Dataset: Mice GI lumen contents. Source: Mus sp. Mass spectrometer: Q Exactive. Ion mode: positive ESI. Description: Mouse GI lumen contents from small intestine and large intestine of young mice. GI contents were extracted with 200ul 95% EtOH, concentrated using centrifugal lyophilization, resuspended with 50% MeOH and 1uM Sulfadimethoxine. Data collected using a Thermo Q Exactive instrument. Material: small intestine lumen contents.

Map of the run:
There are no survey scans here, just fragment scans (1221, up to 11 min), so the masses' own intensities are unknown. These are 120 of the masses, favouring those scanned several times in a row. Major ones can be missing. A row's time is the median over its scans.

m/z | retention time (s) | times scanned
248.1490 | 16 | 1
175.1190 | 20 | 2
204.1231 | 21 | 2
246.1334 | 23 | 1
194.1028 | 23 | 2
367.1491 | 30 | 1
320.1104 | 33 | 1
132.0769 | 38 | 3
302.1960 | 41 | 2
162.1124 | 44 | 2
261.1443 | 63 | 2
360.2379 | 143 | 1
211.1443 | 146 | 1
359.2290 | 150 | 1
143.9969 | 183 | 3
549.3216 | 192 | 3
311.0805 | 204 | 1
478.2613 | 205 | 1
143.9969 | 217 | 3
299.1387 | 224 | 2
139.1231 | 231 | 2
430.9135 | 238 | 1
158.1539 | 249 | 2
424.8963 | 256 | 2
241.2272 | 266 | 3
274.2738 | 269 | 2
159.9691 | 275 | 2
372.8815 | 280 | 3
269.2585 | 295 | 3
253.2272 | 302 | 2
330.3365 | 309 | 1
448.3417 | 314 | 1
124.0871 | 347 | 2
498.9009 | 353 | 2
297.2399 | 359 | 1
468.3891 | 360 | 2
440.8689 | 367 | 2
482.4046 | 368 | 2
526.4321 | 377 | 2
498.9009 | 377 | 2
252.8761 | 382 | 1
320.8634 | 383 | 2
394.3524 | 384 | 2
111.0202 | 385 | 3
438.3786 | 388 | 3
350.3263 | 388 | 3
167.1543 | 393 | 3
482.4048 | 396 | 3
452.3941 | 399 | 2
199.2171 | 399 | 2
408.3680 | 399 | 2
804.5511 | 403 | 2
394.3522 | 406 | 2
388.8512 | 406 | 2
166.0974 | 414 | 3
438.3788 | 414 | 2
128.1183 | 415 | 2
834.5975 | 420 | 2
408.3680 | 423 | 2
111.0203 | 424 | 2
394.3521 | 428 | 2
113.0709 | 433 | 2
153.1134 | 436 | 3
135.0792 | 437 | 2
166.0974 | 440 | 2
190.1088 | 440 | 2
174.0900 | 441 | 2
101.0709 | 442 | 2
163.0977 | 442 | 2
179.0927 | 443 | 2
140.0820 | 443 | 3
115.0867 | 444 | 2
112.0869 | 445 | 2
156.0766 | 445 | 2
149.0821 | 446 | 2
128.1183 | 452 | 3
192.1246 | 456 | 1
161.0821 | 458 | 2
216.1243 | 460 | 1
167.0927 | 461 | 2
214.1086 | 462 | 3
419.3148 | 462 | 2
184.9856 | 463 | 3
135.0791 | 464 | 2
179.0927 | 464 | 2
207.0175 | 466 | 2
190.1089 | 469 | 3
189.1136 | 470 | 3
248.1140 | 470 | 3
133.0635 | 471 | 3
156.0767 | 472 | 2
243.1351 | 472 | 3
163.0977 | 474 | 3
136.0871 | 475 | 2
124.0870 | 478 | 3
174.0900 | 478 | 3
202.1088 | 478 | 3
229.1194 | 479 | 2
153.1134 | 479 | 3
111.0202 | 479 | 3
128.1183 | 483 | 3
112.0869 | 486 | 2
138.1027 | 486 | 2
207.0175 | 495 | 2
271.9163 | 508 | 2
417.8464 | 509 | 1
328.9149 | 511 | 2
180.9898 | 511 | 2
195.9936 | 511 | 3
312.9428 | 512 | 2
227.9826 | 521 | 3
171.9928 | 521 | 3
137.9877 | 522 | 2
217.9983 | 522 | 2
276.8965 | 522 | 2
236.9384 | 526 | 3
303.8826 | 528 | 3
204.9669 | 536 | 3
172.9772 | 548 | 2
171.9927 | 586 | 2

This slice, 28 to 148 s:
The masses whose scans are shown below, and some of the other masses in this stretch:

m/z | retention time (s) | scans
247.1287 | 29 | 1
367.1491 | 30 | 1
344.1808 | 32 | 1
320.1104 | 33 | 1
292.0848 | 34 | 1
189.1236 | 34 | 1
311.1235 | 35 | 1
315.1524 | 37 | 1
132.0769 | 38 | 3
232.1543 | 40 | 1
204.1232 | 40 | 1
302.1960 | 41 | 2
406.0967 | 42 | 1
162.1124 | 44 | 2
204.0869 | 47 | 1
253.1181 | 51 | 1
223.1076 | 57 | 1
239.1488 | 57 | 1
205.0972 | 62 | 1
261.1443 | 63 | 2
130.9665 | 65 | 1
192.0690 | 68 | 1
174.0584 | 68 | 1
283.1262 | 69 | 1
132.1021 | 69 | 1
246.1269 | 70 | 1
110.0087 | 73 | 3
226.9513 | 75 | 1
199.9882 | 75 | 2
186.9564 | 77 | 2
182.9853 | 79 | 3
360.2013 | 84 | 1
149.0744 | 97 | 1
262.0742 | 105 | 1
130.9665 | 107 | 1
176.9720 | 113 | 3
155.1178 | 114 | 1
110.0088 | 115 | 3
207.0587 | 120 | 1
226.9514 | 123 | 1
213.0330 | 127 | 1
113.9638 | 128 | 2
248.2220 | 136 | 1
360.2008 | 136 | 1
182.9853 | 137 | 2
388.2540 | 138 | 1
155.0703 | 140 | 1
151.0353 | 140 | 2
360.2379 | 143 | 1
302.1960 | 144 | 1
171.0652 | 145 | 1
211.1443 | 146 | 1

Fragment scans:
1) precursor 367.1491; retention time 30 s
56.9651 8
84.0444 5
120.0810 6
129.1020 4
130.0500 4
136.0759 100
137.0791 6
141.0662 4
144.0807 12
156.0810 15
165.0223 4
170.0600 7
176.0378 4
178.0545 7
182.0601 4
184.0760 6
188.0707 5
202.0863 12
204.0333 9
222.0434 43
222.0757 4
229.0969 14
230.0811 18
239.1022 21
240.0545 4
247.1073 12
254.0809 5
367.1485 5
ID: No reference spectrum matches. No confident formula. Low-mass fragments fit 156.0810 C11H10N+, 144.0807 C10H10N+, 136.0759 C8H10NO+, 120.0810 C8H10N+. Commonly read as 136.0759 (tyrosine immonium), though other structures fit.

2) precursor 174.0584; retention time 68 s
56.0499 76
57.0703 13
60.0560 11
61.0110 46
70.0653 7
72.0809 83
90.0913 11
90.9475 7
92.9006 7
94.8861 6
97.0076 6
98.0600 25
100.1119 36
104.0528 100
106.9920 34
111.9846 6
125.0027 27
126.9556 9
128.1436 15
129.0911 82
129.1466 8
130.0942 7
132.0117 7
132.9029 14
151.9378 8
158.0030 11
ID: Likely N-acetyl-dl-methionine, CSCCC(NC(C)=O)C(=O)O (C7H13NO3S, [M+H-H2O]+). (p = 0.72). Likely class: Carboxylic acids and derivatives.
Peak assignments: m/z 132.0117 C4H6NO2S+; m/z 111.9846 C4H2NOS+; m/z 104.0528 C4H10NS+; m/z 98.0600 C5H8NO+; m/z 72.0809 C4H10N+; m/z 70.0653 C4H8N+; m/z 61.0110 C2H5S+; m/z 57.0703 C4H9+; m/z 56.0499 C3H6N+
Ranked candidates for C7H13NO3S [M+H-H2O]+: N-acetyl-dl-methionine, CSCCC(NC(C)=O)C(=O)O: 0.72; something else: 0.28

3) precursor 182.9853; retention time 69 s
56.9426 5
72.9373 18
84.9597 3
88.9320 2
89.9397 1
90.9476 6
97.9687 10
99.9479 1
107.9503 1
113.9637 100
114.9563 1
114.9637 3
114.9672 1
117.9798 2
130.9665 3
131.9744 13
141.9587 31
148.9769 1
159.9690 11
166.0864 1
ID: Likely inorganic or metal-containing ion. (p = 0.80)

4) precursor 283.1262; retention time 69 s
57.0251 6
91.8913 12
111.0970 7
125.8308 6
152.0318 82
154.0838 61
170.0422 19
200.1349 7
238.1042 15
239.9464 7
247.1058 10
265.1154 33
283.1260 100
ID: [M+Na]+ of C11H20N2O5; a weak lead is gamma-Glutamylleucine, CC(C)CC(NC(=O)CCC(N)C(=O)O)C(=O)O or something close to it. (p = 0.53).
Peak assignments: m/z 283.1260 C11H20N2NaO5+ (precursor); m/z 265.1154 C11H18N2NaO4+; m/z 238.1042 C10H17NNaO4+; m/z 170.0422 C5H9NNaO4+; m/z 154.0838 C6H13NNaO2+; m/z 152.0318 C5H7NNaO3+
Ranked candidates for C11H20N2O5 [M+Na]+: gamma-Glutamylleucine, CC(C)CC(NC(=O)CCC(N)C(=O)O)C(=O)O: 0.14; gamma-Glu-Ile, CCC(C)C(NC(=O)CCC(N)C(=O)O)C(=O)O: 0.05; something else: 0.81

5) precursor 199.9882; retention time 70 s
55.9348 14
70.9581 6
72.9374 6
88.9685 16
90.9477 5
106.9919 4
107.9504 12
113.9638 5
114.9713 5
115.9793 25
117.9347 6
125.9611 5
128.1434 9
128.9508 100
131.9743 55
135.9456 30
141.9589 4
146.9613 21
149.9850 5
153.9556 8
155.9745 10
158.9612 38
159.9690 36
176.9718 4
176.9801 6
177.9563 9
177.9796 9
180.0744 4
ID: Likely inorganic or metal-containing ion. (p = 0.80)

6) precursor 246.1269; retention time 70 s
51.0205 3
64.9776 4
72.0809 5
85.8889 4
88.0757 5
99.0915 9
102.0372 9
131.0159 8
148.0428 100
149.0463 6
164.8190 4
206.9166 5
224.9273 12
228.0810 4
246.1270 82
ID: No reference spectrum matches. Tentative formulas, best first: C10H20N3O2S+ 0.56. If right, neutral C10H19N3O2S, [M+H]+. Assuming C10H20N3O2S+: assigned product ions: 148.0428 C5H10NO2S+, 131.0159 C5H7O2S+, 102.0372 C4H8NS+, 99.0915 C5H11N2+, 88.0757 C4H10NO+, 72.0809 C4H10N+.

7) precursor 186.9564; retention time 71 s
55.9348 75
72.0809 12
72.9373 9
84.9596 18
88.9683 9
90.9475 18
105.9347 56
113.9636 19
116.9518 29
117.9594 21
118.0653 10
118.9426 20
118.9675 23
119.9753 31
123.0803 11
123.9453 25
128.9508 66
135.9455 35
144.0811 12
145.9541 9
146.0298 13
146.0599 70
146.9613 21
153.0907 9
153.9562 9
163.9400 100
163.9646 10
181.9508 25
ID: Likely inorganic or metal-containing ion. (p = 0.80)

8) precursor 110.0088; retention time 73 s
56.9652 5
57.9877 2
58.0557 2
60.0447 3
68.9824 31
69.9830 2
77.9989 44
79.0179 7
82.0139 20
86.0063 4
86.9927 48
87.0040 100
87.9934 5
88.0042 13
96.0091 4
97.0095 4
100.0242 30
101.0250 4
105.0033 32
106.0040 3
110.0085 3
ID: Reads as magnesium adduct ion (MgC3H4NO2+). (p = 0.96)

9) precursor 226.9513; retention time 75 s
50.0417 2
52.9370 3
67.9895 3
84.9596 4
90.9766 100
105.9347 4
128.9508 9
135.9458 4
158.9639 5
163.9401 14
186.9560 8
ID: Likely salt cluster ion. (p = 0.80)

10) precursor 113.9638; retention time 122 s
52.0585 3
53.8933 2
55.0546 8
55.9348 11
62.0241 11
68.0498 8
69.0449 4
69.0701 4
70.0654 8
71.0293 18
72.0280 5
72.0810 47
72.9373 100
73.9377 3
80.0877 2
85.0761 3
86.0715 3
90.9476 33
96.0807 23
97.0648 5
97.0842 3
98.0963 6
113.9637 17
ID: Reads as iron adduct ion (FeC2H4NO+). (p = 0.97)

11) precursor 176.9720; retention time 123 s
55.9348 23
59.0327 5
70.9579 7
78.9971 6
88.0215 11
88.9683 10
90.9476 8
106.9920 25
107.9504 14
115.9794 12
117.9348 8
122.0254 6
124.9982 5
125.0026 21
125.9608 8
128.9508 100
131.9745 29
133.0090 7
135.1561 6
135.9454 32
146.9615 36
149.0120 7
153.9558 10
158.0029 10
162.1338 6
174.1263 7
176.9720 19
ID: Likely inorganic or metal-containing ion. (p = 0.80)

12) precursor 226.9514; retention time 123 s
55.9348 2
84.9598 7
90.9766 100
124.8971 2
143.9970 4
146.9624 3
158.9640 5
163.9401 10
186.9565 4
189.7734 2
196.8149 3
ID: Likely salt cluster ion. (p = 0.80)

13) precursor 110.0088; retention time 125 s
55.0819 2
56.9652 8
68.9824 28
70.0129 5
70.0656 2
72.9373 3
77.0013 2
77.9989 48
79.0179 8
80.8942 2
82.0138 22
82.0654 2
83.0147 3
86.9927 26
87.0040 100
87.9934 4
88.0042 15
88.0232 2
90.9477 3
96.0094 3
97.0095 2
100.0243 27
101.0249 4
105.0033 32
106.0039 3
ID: Reads as magnesium adduct ion (MgC3H4NO2+). (p = 0.96)

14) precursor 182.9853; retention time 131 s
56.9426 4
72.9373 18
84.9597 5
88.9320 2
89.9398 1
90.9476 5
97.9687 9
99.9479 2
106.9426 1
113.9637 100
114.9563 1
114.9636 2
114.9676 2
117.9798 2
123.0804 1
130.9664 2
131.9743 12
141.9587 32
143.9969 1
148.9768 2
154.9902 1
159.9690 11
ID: Likely inorganic or metal-containing ion. (p = 0.80)

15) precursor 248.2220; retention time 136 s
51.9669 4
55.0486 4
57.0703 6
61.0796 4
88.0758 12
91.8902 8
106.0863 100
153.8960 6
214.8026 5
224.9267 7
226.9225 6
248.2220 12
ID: Ion formula probably C13H30NO3+. This scan alone may not settle the call. (p = 0.71).
Peak assignments: m/z 248.2220 C13H30NO3+ (precursor); m/z 106.0863 C4H12NO2+; m/z 88.0758 C4H10NO+; m/z 57.0703 C4H9+

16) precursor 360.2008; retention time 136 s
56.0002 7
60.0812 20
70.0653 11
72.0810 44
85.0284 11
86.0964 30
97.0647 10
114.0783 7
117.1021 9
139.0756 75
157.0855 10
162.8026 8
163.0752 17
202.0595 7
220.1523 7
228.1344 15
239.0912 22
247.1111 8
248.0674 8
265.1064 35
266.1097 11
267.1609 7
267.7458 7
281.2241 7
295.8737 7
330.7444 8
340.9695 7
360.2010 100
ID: Ion C17H30NO7+, likely [M+H]+ of C17H29NO7; structure open. This scan alone may not settle the call. (p = 0.85).
Peak assignments: m/z 360.2010 C17H30NO7+ (precursor); m/z 265.1064 C14H17O5+; m/z 163.0752 C10H11O2+; m/z 157.0855 C8H13O3+; m/z 139.0756 C8H11O2+; m/z 97.0647 C6H9O+; m/z 86.0964 C5H12N+; m/z 85.0284 C4H5O2+; m/z 72.0810 C4H10N+; m/z 70.0653 C4H8N+; m/z 60.0812 C3H10N+

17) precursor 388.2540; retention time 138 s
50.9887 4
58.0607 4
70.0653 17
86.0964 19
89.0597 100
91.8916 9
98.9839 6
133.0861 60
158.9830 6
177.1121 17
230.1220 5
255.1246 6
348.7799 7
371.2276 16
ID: Likely Octaethylene glycol, OCCOCCOCCOCCOCCOCCOCCOCCO (C16H34O9, [M+NH4]+). (p = 0.88).
Peak assignments: m/z 371.2276 C16H35O9+; m/z 177.1121 C8H17O4+ (piece *CCOCCOCCOCCO); m/z 133.0861 C6H13O3+ (piece *CCOCCOCCO); m/z 89.0597 C4H9O2+ (piece *CCOCCO)
Ranked candidates for C16H34O9 [M+NH4]+: Octaethylene glycol, OCCOCCOCCOCCOCCOCCOCCOCCO: 0.88; something else: 0.12

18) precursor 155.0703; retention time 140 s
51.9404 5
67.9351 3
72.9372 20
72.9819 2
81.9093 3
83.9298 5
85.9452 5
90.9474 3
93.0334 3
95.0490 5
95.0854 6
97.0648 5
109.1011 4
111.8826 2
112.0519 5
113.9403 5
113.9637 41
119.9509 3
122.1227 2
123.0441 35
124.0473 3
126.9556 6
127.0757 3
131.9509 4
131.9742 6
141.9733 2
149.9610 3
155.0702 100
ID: Ion formula probably C8H11O3+. The call may need more than this one scan.

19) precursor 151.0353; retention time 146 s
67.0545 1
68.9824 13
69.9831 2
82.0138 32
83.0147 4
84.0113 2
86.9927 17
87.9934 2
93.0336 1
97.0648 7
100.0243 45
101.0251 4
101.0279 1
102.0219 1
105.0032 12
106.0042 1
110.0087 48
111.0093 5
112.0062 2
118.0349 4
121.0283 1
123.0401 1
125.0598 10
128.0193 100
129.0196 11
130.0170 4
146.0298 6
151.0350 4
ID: Reads as magnesium adduct ion (MgC5H7N2O2+). (p = 0.79)

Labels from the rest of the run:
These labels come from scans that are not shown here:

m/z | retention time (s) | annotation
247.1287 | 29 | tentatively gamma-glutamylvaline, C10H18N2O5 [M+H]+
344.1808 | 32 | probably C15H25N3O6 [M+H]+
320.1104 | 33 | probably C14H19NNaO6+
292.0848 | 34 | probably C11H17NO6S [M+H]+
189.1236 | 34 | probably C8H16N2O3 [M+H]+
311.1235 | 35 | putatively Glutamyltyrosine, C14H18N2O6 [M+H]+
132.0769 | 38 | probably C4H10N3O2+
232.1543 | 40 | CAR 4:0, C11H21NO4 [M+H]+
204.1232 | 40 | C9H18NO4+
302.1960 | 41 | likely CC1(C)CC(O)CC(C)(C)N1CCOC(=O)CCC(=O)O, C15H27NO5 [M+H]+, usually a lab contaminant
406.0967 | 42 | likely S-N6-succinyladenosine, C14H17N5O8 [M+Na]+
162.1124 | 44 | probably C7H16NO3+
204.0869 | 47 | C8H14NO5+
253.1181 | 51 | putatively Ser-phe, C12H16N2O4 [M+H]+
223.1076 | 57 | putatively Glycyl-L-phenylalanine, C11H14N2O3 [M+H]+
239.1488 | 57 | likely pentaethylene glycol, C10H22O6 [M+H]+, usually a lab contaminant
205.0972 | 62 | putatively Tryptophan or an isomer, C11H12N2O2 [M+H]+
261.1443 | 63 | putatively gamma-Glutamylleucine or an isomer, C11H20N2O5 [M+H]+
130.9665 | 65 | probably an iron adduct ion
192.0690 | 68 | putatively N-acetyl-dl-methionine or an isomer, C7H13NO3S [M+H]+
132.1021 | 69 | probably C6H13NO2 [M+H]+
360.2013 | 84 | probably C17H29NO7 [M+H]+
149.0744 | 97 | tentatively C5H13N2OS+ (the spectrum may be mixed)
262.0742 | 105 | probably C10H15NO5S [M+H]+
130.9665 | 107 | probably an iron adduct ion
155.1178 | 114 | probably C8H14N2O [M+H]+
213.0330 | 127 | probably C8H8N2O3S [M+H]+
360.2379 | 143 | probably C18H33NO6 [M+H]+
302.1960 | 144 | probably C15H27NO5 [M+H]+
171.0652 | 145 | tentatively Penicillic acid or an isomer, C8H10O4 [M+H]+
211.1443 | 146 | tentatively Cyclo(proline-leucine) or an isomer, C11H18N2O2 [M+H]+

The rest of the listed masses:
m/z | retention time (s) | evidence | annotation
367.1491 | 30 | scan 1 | unlabelled
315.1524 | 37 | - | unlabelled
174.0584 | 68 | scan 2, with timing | probably [M+H-H2O]+ of the molecule that gives 192.0690 (putatively N-acetyl-dl-methionine or an isomer)
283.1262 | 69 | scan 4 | tentatively gamma-Glutamylleucine or an isomer, C11H20N2O5 [M+Na]+
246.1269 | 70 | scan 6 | unlabelled
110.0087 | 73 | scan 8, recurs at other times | probably a magnesium adduct ion (perhaps background, or a peak's tail)
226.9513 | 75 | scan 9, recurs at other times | probably a salt cluster ion (perhaps background, or a peak's tail)
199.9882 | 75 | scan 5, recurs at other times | probably an inorganic or metal-containing ion (perhaps background, or a peak's tail)
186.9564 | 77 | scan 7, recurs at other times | probably an inorganic or metal-containing ion (perhaps background, or a peak's tail)
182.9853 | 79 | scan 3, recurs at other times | probably an inorganic or metal-containing ion (perhaps background, or a peak's tail)
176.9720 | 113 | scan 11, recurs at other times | probably an inorganic or metal-containing ion (perhaps background, or a peak's tail)
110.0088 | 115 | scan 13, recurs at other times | probably a magnesium adduct ion (perhaps background, or a peak's tail)
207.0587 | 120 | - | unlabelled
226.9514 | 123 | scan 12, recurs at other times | probably a salt cluster ion (perhaps background, or a peak's tail)
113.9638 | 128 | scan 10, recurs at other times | probably an iron adduct ion (perhaps background, or a peak's tail)
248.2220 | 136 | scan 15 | tentatively C13H30NO3+
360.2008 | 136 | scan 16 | probably C17H29NO7 [M+H]+
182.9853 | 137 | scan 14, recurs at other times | probably an inorganic or metal-containing ion (perhaps background, or a peak's tail)
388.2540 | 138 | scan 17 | likely Octaethylene glycol, C16H34O9 [M+NH4]+, usually a lab contaminant
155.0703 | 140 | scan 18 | tentatively C8H11O3+
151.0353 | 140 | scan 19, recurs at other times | probably a magnesium adduct ion (perhaps background, or a peak's tail)

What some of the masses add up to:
- At 68 s, 2 masses probably come from one molecule, putatively N-acetyl-dl-methionine or an isomer (C7H13NO3S): 192.0690 [M+H]+ and 174.0584 [M+H-H2O]+.